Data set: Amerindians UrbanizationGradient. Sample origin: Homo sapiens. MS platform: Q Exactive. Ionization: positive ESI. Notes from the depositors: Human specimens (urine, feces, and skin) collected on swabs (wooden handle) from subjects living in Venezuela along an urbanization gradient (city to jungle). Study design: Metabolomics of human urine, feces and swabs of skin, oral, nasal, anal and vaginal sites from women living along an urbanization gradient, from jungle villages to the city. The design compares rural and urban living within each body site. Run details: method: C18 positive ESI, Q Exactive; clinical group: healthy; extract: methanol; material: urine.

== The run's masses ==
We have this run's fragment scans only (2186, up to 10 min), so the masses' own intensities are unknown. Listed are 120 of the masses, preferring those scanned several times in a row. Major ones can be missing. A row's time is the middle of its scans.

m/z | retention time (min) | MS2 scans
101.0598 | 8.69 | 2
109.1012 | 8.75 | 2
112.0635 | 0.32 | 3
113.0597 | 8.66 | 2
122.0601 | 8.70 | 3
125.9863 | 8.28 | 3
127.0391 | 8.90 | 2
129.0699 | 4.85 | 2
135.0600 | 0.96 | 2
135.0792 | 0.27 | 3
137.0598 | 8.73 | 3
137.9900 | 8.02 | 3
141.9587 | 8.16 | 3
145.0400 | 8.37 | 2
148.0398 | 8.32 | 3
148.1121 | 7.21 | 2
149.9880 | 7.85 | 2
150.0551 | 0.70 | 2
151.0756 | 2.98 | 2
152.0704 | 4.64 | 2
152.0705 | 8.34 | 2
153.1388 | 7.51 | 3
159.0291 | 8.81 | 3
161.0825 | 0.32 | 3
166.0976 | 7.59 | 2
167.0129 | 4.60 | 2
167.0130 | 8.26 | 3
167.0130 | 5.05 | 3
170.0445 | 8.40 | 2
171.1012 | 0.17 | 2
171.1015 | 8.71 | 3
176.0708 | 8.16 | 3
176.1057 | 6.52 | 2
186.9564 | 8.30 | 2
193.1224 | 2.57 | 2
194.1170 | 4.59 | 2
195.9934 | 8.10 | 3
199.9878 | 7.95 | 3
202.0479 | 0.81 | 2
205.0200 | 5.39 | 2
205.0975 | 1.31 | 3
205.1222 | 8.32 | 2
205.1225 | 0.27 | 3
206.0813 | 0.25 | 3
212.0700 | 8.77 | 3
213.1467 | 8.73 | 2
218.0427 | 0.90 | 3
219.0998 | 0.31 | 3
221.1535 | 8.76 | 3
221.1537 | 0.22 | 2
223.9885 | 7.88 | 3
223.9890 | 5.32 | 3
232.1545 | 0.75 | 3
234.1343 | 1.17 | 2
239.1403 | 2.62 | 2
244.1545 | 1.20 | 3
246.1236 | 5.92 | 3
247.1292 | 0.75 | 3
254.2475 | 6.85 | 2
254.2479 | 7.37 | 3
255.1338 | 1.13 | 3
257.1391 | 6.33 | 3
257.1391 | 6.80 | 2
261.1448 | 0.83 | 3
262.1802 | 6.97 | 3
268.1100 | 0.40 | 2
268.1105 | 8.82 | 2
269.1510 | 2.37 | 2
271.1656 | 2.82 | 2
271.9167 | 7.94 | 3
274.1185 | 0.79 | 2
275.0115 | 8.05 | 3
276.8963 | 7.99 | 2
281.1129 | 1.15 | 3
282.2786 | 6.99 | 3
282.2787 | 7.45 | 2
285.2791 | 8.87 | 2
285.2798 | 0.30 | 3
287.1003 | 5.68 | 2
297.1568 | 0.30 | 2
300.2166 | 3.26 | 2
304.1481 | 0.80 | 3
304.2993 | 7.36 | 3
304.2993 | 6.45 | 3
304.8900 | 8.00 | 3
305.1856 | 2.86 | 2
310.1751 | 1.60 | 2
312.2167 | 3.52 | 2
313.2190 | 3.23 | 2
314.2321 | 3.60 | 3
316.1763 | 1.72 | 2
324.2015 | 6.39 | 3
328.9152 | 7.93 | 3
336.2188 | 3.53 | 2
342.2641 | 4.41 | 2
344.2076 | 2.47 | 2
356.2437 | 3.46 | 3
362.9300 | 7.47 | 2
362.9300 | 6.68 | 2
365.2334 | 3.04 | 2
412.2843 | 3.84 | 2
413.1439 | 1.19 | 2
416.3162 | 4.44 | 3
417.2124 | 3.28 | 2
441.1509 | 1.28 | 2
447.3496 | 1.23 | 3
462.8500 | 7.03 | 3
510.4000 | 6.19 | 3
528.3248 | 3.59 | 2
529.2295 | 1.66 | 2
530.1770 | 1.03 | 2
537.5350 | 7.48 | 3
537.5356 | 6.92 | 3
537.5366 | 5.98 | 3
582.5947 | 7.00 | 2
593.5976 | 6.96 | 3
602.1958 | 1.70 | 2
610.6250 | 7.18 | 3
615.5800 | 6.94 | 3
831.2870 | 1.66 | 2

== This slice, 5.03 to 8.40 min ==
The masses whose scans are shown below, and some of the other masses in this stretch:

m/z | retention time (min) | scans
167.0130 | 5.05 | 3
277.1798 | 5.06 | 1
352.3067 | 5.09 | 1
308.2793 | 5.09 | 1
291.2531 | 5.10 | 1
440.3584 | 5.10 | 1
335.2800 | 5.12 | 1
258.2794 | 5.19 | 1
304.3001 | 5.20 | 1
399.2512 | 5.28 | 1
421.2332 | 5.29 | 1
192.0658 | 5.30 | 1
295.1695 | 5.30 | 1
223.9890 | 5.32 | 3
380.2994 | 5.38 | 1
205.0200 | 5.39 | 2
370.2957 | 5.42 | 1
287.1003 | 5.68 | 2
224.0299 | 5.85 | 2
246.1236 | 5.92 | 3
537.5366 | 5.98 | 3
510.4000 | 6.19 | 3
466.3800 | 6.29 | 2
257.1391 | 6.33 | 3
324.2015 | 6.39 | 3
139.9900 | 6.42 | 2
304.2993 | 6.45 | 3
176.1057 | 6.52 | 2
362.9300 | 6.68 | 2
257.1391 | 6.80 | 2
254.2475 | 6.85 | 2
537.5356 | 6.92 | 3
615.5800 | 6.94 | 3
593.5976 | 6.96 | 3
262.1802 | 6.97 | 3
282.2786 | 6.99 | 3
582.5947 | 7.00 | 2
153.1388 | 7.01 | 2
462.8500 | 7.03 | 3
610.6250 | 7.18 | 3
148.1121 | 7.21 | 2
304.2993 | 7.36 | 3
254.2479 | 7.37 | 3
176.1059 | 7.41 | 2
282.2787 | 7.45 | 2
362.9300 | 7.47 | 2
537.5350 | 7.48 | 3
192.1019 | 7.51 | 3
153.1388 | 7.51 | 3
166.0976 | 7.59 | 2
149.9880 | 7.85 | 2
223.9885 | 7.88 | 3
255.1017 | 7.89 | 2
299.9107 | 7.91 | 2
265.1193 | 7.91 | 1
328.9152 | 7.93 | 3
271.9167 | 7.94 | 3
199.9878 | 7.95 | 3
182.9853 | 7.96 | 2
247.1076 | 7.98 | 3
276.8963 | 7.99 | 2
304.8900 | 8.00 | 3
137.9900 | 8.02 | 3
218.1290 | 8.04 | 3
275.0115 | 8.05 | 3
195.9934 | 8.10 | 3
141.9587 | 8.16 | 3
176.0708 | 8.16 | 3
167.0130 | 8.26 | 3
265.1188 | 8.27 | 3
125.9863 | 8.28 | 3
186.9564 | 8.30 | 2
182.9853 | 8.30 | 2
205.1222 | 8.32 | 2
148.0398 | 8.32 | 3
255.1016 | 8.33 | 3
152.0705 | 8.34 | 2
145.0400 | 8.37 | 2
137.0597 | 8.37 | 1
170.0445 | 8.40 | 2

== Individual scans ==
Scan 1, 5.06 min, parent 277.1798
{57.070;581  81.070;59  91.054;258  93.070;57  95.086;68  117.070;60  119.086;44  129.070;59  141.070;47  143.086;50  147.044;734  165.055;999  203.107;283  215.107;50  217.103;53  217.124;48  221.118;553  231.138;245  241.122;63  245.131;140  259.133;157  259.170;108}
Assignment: Ion formula C17H25O3+; adduct and structure open. Class: Cinnamic acids and derivatives.
Peak assignments: 57.070 = C4H9+ | 81.070 = C6H9+ | 91.054 = C7H7+ | 93.070 = C7H9+ | 95.086 = C7H11+ | 117.070 = C9H9+ | 119.086 = C9H11+ | 129.070 = C10H9+ | 141.070 = C11H9+ | 143.086 = C11H11+ | 147.044 = C9H7O2+ | 165.055 = C9H9O3+ | 203.107 = C13H15O2+ loss of C4H10O | 215.107 = C14H15O2+ | 217.124 = C14H17O2+ loss of C3H8O | 221.118 = C13H17O3+ loss of C4H8 | 231.138 = C15H19O2+ loss of C2H6O | 259.170 = C17H23O2+ loss of H2O

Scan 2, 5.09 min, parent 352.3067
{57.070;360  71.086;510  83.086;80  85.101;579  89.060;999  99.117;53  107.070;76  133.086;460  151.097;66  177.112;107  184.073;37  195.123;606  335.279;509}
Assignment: Likely formula C18H38O5 ([M+NH4]+, ion C18H42NO5+).
Peak assignments: 57.070 = C4H9+ | 71.086 = C5H11+ | 83.086 = C6H11+ | 85.101 = C6H13+ | 99.117 = C7H15+ | 107.070 = C4H11O3+ | 151.097 = C6H15O4+ | 195.123 = C8H19O5+ | 335.279 = C18H39O5+ loss of NH3
Possible structures for C18H38O5 [M+NH4]+ (probability): 2-[2-[2-(2-decoxyethoxy)ethoxy]ethoxy]ethanol, CCCCCCCCCCOCCOCCOCCOCCO, p=37% | 2-[2-[2-[2-(8-methylnonoxy)ethoxy]ethoxy]ethoxy]ethanol, CC(C)CCCCCCCOCCOCCOCCOCCO, p=5% | other, p=58%

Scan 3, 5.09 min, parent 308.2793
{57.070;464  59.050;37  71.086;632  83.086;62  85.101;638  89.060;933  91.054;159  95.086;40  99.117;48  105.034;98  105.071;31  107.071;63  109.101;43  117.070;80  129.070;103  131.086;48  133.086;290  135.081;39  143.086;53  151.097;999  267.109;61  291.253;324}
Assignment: Likely formula C16H34O4 ([M+NH4]+, ion C16H38NO4+). Class: Organooxygen compounds.
Peak assignments: 57.070 = C4H9+ | 71.086 = C5H11+ | 83.086 = C6H11+ | 85.101 = C6H13+ | 91.054 = C7H7+ | 95.086 = C7H11+ | 99.117 = C7H15+ | 107.071 = C4H11O3+ | 109.101 = C8H13+ | 151.097 = C6H15O4+ | 291.253 = C16H35O4+ loss of NH3
Possible structures for C16H34O4 [M+NH4]+ (probability): 2-[2-(2-decoxyethoxy)ethoxy]ethanol, CCCCCCCCCCOCCOCCOCCO, p=49% | 2-[2-[2-(8-methylnonoxy)ethoxy]ethoxy]ethanol, CC(C)CCCCCCCOCCOCCOCCO, p=14% | 2-[2-[2-(3-methylnonoxy)ethoxy]ethoxy]ethanol, CCCCCCC(C)CCOCCOCCOCCO, p=6% | 2-[2-[2-(7-methylnonoxy)ethoxy]ethoxy]ethanol, CCC(C)CCCCCCOCCOCCOCCO, p=4% | other, p=27%

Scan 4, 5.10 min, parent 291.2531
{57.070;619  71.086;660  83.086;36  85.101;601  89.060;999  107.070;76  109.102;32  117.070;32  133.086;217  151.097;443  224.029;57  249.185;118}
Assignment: Appears at about the same time as scan 3, and the two masses fit one molecule, C16H34O4, as [M+NH4]+ there and [M+H]+ here. [M+H]+ of C16H34O4; probably 2-[2-(2-decoxyethoxy)ethoxy]ethanol, CCCCCCCCCCOCCOCCOCCO or a near isomer. Class: Organooxygen compounds.
Peak assignments: 57.070 = C4H9+ | 71.086 = C5H11+ | 85.101 = C6H13+ | 107.070 = C4H11O3+ | 151.097 = C6H15O4+

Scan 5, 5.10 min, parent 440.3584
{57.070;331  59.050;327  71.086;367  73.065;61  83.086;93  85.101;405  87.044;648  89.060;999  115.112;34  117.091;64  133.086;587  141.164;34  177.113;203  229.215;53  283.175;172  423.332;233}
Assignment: Likely formula C22H46O7 ([M+NH4]+, ion C22H50NO7+).
Peak assignments: 57.070 = C4H9+ | 59.050 = C3H7O+ | 71.086 = C5H11+ | 73.065 = C4H9O+ | 83.086 = C6H11+ | 85.101 = C6H13+ | 87.044 = C4H7O2+ | 89.060 = C4H9O2+ | 117.091 = C6H13O2+ | 133.086 = C6H13O3+ | 177.113 = C8H17O4+ | 229.215 = C14H29O2+ | 283.175 = C12H27O7+ | 423.332 = C22H47O7+ loss of NH3
Possible structures for C22H46O7 [M+NH4]+ (probability): CCCCCCCCCCOCCOCCOCCOCCOCCOCCO, p=44% | CC(C)CCCCCCCOCCOCCOCCOCCOCCOCCO, p=7% | other, p=49%

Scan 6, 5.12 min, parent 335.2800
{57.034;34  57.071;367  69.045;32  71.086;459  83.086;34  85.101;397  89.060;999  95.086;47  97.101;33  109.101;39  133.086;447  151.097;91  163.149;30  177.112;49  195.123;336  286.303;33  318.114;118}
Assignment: Elutes with scan 2, and together they fit one molecule, C18H38O5, as [M+NH4]+ there and [M+H]+ here. [M+H]+ of C18H38O5; a weak lead is 2-[2-[2-(2-decoxyethoxy)ethoxy]ethoxy]ethanol, CCCCCCCCCCOCCOCCOCCOCCO or something close to it.
Peak assignments: 57.071 = C4H9+ | 71.086 = C5H11+ | 85.101 = C6H13+ | 95.086 = C7H11+ | 151.097 = C6H15O4+ | 195.123 = C8H19O5+

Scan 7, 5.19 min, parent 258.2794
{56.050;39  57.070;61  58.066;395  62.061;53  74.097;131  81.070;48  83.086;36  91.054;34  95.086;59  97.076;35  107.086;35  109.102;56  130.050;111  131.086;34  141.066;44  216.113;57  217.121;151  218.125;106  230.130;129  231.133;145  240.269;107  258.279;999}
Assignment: Ion formula C16H36NO+; adduct and structure open.
Peak assignments: 56.050 = C3H6N+ | 57.070 = C4H9+ | 58.066 = C3H8N+ | 62.061 = C2H8NO+ | 74.097 = C4H12N+ | 81.070 = C6H9+ | 83.086 = C6H11+ | 95.086 = C7H11+ | 109.102 = C8H13+ | 240.269 = C16H34N+ loss of H2O | 258.279 = precursor
Possible structures for C16H35NO [M+H]+ (probability): 1-aminohexadecan-2-ol, CCCCCCCCCCCCCCC(O)CN, p=5% | 1-(tridecylamino)propan-2-ol, CCCCCCCCCCCCCNCC(C)O, p=5% | CCCCC(CC)CNCC(CC)CC(O)CC (in silico), p=4% | other, p=86%

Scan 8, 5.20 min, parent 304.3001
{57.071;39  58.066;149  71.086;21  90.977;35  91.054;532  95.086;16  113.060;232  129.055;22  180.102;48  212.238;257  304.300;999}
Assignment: [M]+ of C21H38N: Benzododecinium, CCCCCCCCCCCC[N+](C)(C)Cc1ccccc1, or an isomer much like it.
Peak assignments: 57.071 = C4H9+ | 58.066 = C3H8N+ | 71.086 = C5H11+ | 91.054 = C7H7+ | 212.238 = C14H30N+ loss of C7H8 | 304.300 = precursor

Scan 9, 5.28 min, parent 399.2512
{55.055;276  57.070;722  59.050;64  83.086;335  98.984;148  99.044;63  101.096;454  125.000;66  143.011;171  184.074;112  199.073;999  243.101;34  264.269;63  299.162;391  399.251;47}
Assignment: [M+H]+ of C18H39O7P: Tri(butoxyethyl)phosphate, CCCCOCCOP(=O)(OCCOCCCC)OCCOCCCC. Class: Organic phosphoric acids and derivatives.
Peak assignments: 55.055 = C4H7+ | 57.070 = C4H9+ from *CCCC | 59.050 = C3H7O+ | 83.086 = C6H11+ | 98.984 = H4O4P+ | 99.044 = C5H7O2+ | 101.096 = C6H13O+ from *CCOCCCC | 125.000 = C2H6O4P+ | 143.011 = C2H8O5P+ | 199.073 = C6H16O5P+ | 299.162 = C12H28O6P+ from *OP(=O)(OCCOCCCC)OCCOCCCC | 399.251 = precursor
Possible structures for C18H39O7P [M+H]+ (probability): Tri(butoxyethyl)phosphate, CCCCOCCOP(=O)(OCCOCCCC)OCCOCCCC, p=97% | other, p=3%

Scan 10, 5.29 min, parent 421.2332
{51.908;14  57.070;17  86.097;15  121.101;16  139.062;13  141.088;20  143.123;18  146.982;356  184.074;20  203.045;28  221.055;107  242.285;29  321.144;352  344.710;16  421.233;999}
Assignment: Appears at about the same time as scan 9, and the two masses fit one molecule, C18H39O7P, as [M+H]+ there and [M+Na]+ here. That would make the ion C18H39NaO7P+.
Peak assignments: 57.070 = C4H9+ | 121.101 = C9H13+ | 141.088 = C6H14NaO2+ | 146.982 = C2H5NaO4P+ | 203.045 = C6H13NaO4P+ | 221.055 = C6H15NaO5P+ | 321.144 = C12H27NaO6P+ | 421.233 = precursor
Possible structures for C18H39O7P [M+Na]+ (probability): Tri(butoxyethyl)phosphate, CCCCOCCOP(=O)(OCCOCCCC)OCCOCCCC, p=17% | other, p=83%

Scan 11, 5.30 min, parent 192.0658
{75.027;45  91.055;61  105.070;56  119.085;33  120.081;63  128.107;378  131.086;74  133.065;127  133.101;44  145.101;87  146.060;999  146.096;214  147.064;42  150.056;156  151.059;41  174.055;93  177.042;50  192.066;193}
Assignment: Likely formula C10H9NO3 ([M+H]+, ion C10H10NO3+).
Peak assignments: 91.055 = C7H7+ | 105.070 = C8H9+ loss of C2HNO3 | 120.081 = C8H10N+ loss of C2O3 | 133.065 = C9H9O+ loss of CHNO2 | 146.060 = C9H8NO+ loss of CH2O2 | 150.056 = C8H8NO2+ loss of C2H2O | 174.055 = C10H8NO2+ loss of H2O | 192.066 = precursor
Possible structures for C10H9NO3 [M+H]+ (probability): 5-hydroxyindole-3-acetic acid, O=C(O)Cc1c[nH]c2ccc(O)cc12, p=11% | (2-oxo-2,3-dihydro-1H-indol-3-yl)acetic acid, O=C(O)CC1C(O)=Nc2ccccc21, p=4% | other, p=85%

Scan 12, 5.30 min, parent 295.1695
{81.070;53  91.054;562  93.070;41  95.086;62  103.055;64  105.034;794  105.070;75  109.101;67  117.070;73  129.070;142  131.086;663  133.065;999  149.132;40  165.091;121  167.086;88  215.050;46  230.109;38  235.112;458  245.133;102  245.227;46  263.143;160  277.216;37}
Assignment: Likely formula C20H22O2 ([M+H]+, ion C20H23O2+).
Peak assignments: 81.070 = C6H9+ | 91.054 = C7H7+ | 93.070 = C7H9+ | 95.086 = C7H11+ | 103.055 = C8H7+ | 105.034 = C7H5O+ | 105.070 = C8H9+ | 109.101 = C8H13+ | 117.070 = C9H9+ | 129.070 = C10H9+ | 131.086 = C10H11+ | 133.065 = C9H9O+ | 165.091 = C10H13O2+ | 167.086 = C13H11+ | 235.112 = C17H15O+ loss of C3H8O | 245.133 = C19H17+ | 263.143 = C19H19O+ loss of CH4O

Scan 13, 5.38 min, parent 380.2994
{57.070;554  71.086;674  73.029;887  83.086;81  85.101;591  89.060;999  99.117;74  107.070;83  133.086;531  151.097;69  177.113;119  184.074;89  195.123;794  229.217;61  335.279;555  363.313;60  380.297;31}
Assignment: Likely formula C19H38O6 ([M+NH4]+, ion C19H42NO6+).
Peak assignments: 57.070 = C4H9+ | 71.086 = C5H11+ | 73.029 = C3H5O2+ | 83.086 = C6H11+ | 85.101 = C6H13+ | 89.060 = C4H9O2+ | 99.117 = C7H15+ | 107.070 = C4H11O3+ | 133.086 = C6H13O3+ | 151.097 = C6H15O4+ | 177.113 = C8H17O4+ | 195.123 = C8H19O5+ | 229.217 = C14H29O2+ | 335.279 = C18H39O5+ loss of CH3NO | 380.297 = precursor
Possible structures for C19H38O6 [M+NH4]+ (probability): CCCCCCCCCCOCCOCCOCCOCCOC=O (in silico), p=18% | other, p=82%

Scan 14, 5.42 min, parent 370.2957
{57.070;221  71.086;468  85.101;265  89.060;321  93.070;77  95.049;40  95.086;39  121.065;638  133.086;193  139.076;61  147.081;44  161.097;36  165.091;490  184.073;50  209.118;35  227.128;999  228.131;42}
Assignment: Likely formula C21H36O4 ([M+NH4]+, ion C21H40NO4+). Class: Phenol ethers.
Peak assignments: 57.070 = C4H9+ | 71.086 = C5H11+ | 85.101 = C6H13+ | 93.070 = C7H9+ | 95.049 = C6H7O+ | 121.065 = C8H9O+ | 139.076 = C8H11O2+ | 147.081 = C10H11O+ | 165.091 = C10H13O2+ | 227.128 = C12H19O4+
Possible structures for C21H36O4 [M+NH4]+ (probability): CCCCCCC(C)(C)c1ccc(OCCOCCOCCO)cc1, p=29% | other, p=71%

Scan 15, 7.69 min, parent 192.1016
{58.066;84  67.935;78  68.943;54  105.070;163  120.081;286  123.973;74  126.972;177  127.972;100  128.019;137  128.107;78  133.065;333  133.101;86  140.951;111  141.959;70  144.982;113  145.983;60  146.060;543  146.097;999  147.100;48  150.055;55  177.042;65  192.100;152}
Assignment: Ion formula C11H14NO2+; adduct and structure open.
Peak assignments: 58.066 = C3H8N+ | 105.070 = C8H9+ loss of C3H5NO2 | 120.081 = C8H10N+ loss of C3H4O2 | 133.065 = C9H9O+ loss of C2H5NO | 133.101 = C10H13+ loss of CHNO2 | 146.060 = C9H8NO+ loss of C2H6O | 146.097 = C10H12N+ loss of CH2O2 | 150.055 = C8H8NO2+ loss of C3H6 | 192.100 = precursor

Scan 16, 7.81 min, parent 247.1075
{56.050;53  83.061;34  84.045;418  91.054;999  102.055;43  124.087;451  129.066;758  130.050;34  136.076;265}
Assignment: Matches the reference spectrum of Antineoplaston A10. Formula C13H14N2O3, ion [M+H]+, structure C1(=O)CCC(NC(=O)Cc2ccccc2)C(=O)N1.
Peak assignments: 56.050 = C3H6N+ | 83.061 = C4H7N2+ | 84.045 = C4H6NO+ | 91.054 = C7H7+ benzyl/tropylium | 129.066 = C5H9N2O2+ from *NC1CCC(=O)NC1=O | 136.076 = C8H10NO+ from *NC(=O)Cc1ccccc1

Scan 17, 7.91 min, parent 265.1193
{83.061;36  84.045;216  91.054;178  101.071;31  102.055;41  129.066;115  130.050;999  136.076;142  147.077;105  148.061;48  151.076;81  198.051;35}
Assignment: Putatively Phenylacetylglutamine (C13H16N2O4, [M+H]+): NC(=O)CCC(NC(=O)Cc1ccccc1)C(=O)O.
Peak assignments: 83.061 = C4H7N2+ | 84.045 = C4H6NO+ | 91.054 = C7H7+ benzyl/tropylium | 101.071 = C4H9N2O+ | 102.055 = C4H8NO2+ | 129.066 = C5H9N2O2+ | 130.050 = C5H8NO3+ from *C(CCC(N)=O)C(=O)O | 136.076 = C8H10NO+ from *NC(=O)Cc1ccccc1 | 147.077 = C5H11N2O3+ from *NC(CCC(N)=O)C(=O)O

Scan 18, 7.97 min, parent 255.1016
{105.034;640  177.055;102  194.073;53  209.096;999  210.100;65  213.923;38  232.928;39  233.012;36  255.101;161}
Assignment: [M+H]+, C16H14O3, CC(C(=O)O)c1cccc(C(=O)c2ccccc2)c1, Ketoprofen [level 2].
Peak assignments: 105.034 = C7H5O+ benzoyl | 177.055 = C10H9O3+ from *C(=O)c1cccc(C(C)C(=O)O)c1 | 209.096 = C15H13O+ loss of CH2O2 | 255.101 = precursor

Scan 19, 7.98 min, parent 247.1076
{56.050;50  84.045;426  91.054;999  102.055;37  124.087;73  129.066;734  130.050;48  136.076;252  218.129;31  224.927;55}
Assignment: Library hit: Antineoplaston A10; C13H14N2O3; [M+H]+; O=C1CCC(NC(=O)Cc2ccccc2)C(=O)N1.
Peak assignments: 56.050 = C3H6N+ | 84.045 = C4H6NO+ | 91.054 = C7H7+ benzyl/tropylium | 129.066 = C5H9N2O2+ from *NC1CCC(=O)NC1=O | 136.076 = C8H10NO+ from *NC(=O)Cc1ccccc1

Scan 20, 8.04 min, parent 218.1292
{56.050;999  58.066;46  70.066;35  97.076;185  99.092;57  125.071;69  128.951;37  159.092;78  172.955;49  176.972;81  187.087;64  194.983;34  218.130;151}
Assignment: Formula C12H15N3O, ion [M+H]+. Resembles Noramidopyrine (CNc1c(C)n(C)n(-c2ccccc2)c1=O) but not peak for peak; possibly an isomer.
Peak assignments: 56.050 = C3H6N+ | 58.066 = C3H8N+ | 70.066 = C4H8N+ | 97.076 = C5H9N2+ | 159.092 = C10H11N2+ loss of C2H5NO | 218.130 = precursor

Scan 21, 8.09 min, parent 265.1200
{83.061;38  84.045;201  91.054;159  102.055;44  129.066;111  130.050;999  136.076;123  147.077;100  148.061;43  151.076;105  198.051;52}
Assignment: Phenylacetylglutamine, C13H16N2O4, [M+H]+, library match (level 2). SMILES NC(=O)CCC(NC(=O)Cc1ccccc1)C(=O)O.
Peak assignments: 83.061 = C4H7N2+ | 84.045 = C4H6NO+ | 91.054 = C7H7+ benzyl/tropylium | 102.055 = C4H8NO2+ | 129.066 = C5H9N2O2+ | 130.050 = C5H8NO3+ from *C(CCC(N)=O)C(=O)O | 136.076 = C8H10NO+ from *NC(=O)Cc1ccccc1 | 147.077 = C5H11N2O3+ from *NC(CCC(N)=O)C(=O)O

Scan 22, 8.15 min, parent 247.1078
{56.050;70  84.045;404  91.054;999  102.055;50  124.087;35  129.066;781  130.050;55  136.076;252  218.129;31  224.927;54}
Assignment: Level 2: Antineoplaston A10 | C13H14N2O3 | [M+H]+ | O=C1NC(=O)CCC1NC(=O)Cc1ccccc1.
Peak assignments: 56.050 = C3H6N+ | 84.045 = C4H6NO+ | 91.054 = C7H7+ benzyl/tropylium | 129.066 = C5H9N2O2+ from *NC1CCC(=O)NC1=O | 136.076 = C8H10NO+ from *NC(=O)Cc1ccccc1

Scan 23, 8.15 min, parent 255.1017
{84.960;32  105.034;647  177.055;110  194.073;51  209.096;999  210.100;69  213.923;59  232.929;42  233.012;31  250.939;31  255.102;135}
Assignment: [M+H]+, C16H14O3, CC(C(=O)O)c1cccc(C(=O)c2ccccc2)c1, Ketoprofen [level 2].
Peak assignments: 105.034 = C7H5O+ benzoyl | 177.055 = C10H9O3+ from *C(=O)c1cccc(C(C)C(=O)O)c1 | 209.096 = C15H13O+ loss of CH2O2 | 255.102 = precursor

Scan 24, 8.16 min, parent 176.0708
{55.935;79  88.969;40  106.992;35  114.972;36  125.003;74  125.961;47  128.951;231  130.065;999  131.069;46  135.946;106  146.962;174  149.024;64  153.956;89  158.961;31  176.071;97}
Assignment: [M+H]+ of C10H9NO2: Indole-3-acetic acid, O=C(O)Cc1c[nH]c2ccccc12.
Peak assignments: 130.065 = C9H8N+ indolylmethyl (quinolinium) | 176.071 = precursor
Possible structures for C10H9NO2 [M+H]+ (probability): Indole-3-acetic acid, O=C(O)Cc1c[nH]c2ccccc12, p=90% | other, p=10%

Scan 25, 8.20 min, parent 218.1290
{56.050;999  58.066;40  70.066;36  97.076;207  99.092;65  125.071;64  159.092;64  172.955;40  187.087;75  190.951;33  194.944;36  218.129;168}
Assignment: Formula C12H15N3O, ion [M+H]+. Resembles Noramidopyrine (CNc1c(C)n(C)n(-c2ccccc2)c1=O) but not peak for peak; possibly an isomer.
Peak assignments: 56.050 = C3H6N+ | 58.066 = C3H8N+ | 70.066 = C4H8N+ | 97.076 = C5H9N2+ | 159.092 = C10H11N2+ loss of C2H5NO | 218.129 = precursor

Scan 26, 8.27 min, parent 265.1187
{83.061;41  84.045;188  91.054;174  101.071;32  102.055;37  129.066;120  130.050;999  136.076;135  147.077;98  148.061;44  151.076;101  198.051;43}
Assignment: [M+H]+ of Phenylacetylglutamine (C13H16N2O4); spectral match. NC(=O)CCC(NC(=O)Cc1ccccc1)C(=O)O.
Peak assignments: 83.061 = C4H7N2+ | 84.045 = C4H6NO+ | 91.054 = C7H7+ benzyl/tropylium | 101.071 = C4H9N2O+ | 102.055 = C4H8NO2+ | 129.066 = C5H9N2O2+ | 130.050 = C5H8NO3+ from *C(CCC(N)=O)C(=O)O | 136.076 = C8H10NO+ from *NC(=O)Cc1ccccc1 | 147.077 = C5H11N2O3+ from *NC(CCC(N)=O)C(=O)O

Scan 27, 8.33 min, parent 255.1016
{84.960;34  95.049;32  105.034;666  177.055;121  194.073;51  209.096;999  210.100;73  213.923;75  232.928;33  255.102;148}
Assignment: Ketoprofen, C16H14O3, [M+H]+, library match (level 2). SMILES CC(C(=O)O)c1cccc(C(=O)c2ccccc2)c1.
Peak assignments: 105.034 = C7H5O+ benzoyl | 177.055 = C10H9O3+ from *C(=O)c1cccc(C(C)C(=O)O)c1 | 209.096 = C15H13O+ loss of CH2O2 | 255.102 = precursor

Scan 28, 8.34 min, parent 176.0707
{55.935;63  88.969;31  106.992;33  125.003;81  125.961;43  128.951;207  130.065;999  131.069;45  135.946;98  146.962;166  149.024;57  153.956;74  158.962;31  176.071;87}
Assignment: [M+H]+ of C10H9NO2: Indole-3-acetic acid, O=C(O)Cc1c[nH]c2ccccc12.
Peak assignments: 130.065 = C9H8N+ indolylmethyl (quinolinium) | 176.071 = precursor
Possible structures for C10H9NO2 [M+H]+ (probability): Indole-3-acetic acid, O=C(O)Cc1c[nH]c2ccccc12, p=90% | other, p=10%

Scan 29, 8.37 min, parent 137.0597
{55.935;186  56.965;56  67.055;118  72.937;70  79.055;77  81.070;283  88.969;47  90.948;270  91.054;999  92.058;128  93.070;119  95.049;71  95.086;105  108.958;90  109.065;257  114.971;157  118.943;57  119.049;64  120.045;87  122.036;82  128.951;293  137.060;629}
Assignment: Ion formula C8H9O2+; adduct and structure open. Possibly formed in the source.
Peak assignments: 67.055 = C5H7+ loss of C3H2O2 | 79.055 = C6H7+ loss of C2H2O2 | 81.070 = C6H9+ loss of C2O2 | 91.054 = C7H7+ loss of CH2O2 | 93.070 = C7H9+ loss of CO2 | 95.049 = C6H7O+ loss of C2H2O | 109.065 = C7H9O+ loss of CO | 119.049 = C8H7O+ loss of H2O | 137.060 = precursor

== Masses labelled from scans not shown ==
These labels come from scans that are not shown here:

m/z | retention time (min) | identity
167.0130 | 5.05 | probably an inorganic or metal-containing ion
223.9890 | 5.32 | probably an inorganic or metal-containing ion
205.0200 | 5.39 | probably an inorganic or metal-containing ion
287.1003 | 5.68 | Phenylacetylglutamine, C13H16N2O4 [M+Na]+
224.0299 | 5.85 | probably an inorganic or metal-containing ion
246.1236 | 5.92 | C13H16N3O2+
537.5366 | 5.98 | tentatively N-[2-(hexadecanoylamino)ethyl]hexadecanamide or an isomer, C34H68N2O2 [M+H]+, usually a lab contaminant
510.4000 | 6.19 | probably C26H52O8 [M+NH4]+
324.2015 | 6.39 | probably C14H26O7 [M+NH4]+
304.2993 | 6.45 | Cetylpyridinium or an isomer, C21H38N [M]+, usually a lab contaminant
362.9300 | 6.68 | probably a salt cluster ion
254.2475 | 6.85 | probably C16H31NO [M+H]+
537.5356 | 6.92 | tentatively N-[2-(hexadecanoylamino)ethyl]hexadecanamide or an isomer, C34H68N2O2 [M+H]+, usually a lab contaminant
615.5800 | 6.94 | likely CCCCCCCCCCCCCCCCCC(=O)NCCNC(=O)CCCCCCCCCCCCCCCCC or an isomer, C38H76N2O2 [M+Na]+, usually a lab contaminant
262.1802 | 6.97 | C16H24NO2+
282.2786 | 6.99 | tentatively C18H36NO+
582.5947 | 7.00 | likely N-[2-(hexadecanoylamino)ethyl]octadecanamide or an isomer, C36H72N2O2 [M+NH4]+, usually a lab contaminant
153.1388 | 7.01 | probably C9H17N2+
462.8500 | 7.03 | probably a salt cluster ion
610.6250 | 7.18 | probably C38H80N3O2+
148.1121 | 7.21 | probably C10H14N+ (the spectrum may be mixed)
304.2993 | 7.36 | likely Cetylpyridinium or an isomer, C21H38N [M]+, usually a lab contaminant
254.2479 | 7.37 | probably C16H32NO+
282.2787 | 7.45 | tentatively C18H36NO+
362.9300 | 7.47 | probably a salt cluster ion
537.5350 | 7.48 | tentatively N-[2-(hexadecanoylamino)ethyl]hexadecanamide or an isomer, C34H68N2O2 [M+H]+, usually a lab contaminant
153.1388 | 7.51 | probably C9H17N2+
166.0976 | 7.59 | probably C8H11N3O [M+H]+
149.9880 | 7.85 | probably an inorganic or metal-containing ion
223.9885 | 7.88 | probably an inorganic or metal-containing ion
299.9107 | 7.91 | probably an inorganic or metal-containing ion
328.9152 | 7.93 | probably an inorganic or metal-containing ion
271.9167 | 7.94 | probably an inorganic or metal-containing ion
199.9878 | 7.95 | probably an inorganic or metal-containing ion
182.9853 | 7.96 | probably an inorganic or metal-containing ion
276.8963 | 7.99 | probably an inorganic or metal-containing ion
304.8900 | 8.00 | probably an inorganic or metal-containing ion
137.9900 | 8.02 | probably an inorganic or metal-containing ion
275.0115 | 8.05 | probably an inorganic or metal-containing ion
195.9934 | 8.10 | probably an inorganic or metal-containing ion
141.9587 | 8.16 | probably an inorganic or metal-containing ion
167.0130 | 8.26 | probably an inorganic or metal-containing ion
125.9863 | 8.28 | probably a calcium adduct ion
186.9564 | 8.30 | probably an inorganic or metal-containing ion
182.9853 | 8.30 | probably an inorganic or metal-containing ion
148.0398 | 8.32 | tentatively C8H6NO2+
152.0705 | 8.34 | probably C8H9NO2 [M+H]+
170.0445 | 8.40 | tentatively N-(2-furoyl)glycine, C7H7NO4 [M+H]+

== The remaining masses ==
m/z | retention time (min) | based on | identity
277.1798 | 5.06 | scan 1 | C17H25O3+
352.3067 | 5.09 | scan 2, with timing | probably [M+NH4]+ of the molecule that gives 335.2800 (C18H38O5), usually a lab contaminant
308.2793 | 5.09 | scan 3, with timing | probably [M+NH4]+ of the molecule that gives 291.2531 (likely 2-[2-(2-decoxyethoxy)ethoxy]ethanol or an isomer), usually a lab contaminant
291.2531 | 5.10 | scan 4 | likely 2-[2-(2-decoxyethoxy)ethoxy]ethanol or an isomer, C16H34O4 [M+H]+, usually a lab contaminant
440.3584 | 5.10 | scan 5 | probably C22H46O7 [M+NH4]+
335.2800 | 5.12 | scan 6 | tentatively 2-[2-[2-(2-decoxyethoxy)ethoxy]ethoxy]ethanol or an isomer, C18H38O5 [M+H]+, usually a lab contaminant
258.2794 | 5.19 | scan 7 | C16H36NO+
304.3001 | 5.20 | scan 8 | Benzododecinium or an isomer, C21H38N [M]+, usually a lab contaminant
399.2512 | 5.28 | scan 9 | Tri(butoxyethyl)phosphate, C18H39O7P [M+H]+, usually a lab contaminant
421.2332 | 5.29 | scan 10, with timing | probably [M+Na]+ of the molecule that gives 399.2512 (Tri(butoxyethyl)phosphate), usually a lab contaminant
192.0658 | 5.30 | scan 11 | probably C10H9NO3 [M+H]+
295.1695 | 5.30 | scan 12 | probably C20H22O2 [M+H]+
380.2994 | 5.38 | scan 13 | probably C19H38O6 [M+NH4]+
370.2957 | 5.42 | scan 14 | probably C21H36O4 [M+NH4]+
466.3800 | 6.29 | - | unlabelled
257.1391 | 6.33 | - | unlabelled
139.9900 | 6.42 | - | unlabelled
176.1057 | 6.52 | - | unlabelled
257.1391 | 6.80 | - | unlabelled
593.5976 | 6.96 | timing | probably [M+H]+ of the molecule that gives 615.5800 (C38H76N2O2), usually a lab contaminant
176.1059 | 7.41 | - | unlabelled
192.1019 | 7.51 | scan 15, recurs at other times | C11H14NO2+ (perhaps background, or a peak's tail)
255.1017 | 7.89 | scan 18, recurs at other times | putatively Ketoprofen, C16H14O3 [M+H]+ (perhaps background, or a peak's tail)
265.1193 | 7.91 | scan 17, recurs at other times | putatively Phenylacetylglutamine, C13H16N2O4 [M+H]+ (perhaps background, or a peak's tail)
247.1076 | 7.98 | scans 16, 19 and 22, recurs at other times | putatively Antineoplaston A10, C13H14N2O3 [M+H]+ (perhaps background, or a peak's tail)
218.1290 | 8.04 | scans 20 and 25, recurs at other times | tentatively Noramidopyrine or an isomer, C12H15N3O [M+H]+ (perhaps background, or a peak's tail)
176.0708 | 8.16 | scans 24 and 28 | Indole-3-acetic acid, C10H9NO2 [M+H]+
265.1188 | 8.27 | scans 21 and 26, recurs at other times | putatively Phenylacetylglutamine, C13H16N2O4 [M+H]+ (perhaps background, or a peak's tail)
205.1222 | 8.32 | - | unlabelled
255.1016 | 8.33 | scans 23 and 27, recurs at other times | putatively Ketoprofen, C16H14O3 [M+H]+ (perhaps background, or a peak's tail)
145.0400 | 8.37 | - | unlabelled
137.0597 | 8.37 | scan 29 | C8H9O2+

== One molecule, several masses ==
- At 5.10 min, 2 masses probably come from one molecule, likely 2-[2-(2-decoxyethoxy)ethoxy]ethanol or an isomer (C16H34O4), usually a lab contaminant: 291.2531 [M+H]+ and 308.2793 [M+NH4]+.
- At 5.12 min, 2 masses probably come from one molecule, tentatively 2-[2-[2-(2-decoxyethoxy)ethoxy]ethoxy]ethanol or an isomer (C18H38O5), usually a lab contaminant: 335.2800 [M+H]+ and 352.3067 [M+NH4]+.
- At 5.28 min, 2 masses probably come from one molecule, Tri(butoxyethyl)phosphate (C18H39O7P), usually a lab contaminant: 399.2512 [M+H]+ and 421.2332 [M+Na]+.
- At 6.94 min, 2 masses probably come from one molecule, likely CCCCCCCCCCCCCCCCCC(=O)NCCNC(=O)CCCCCCCCCCCCCCCCC or an isomer (C38H76N2O2), usually a lab contaminant: 615.5800 [M+Na]+ and 593.5976 [M+H]+.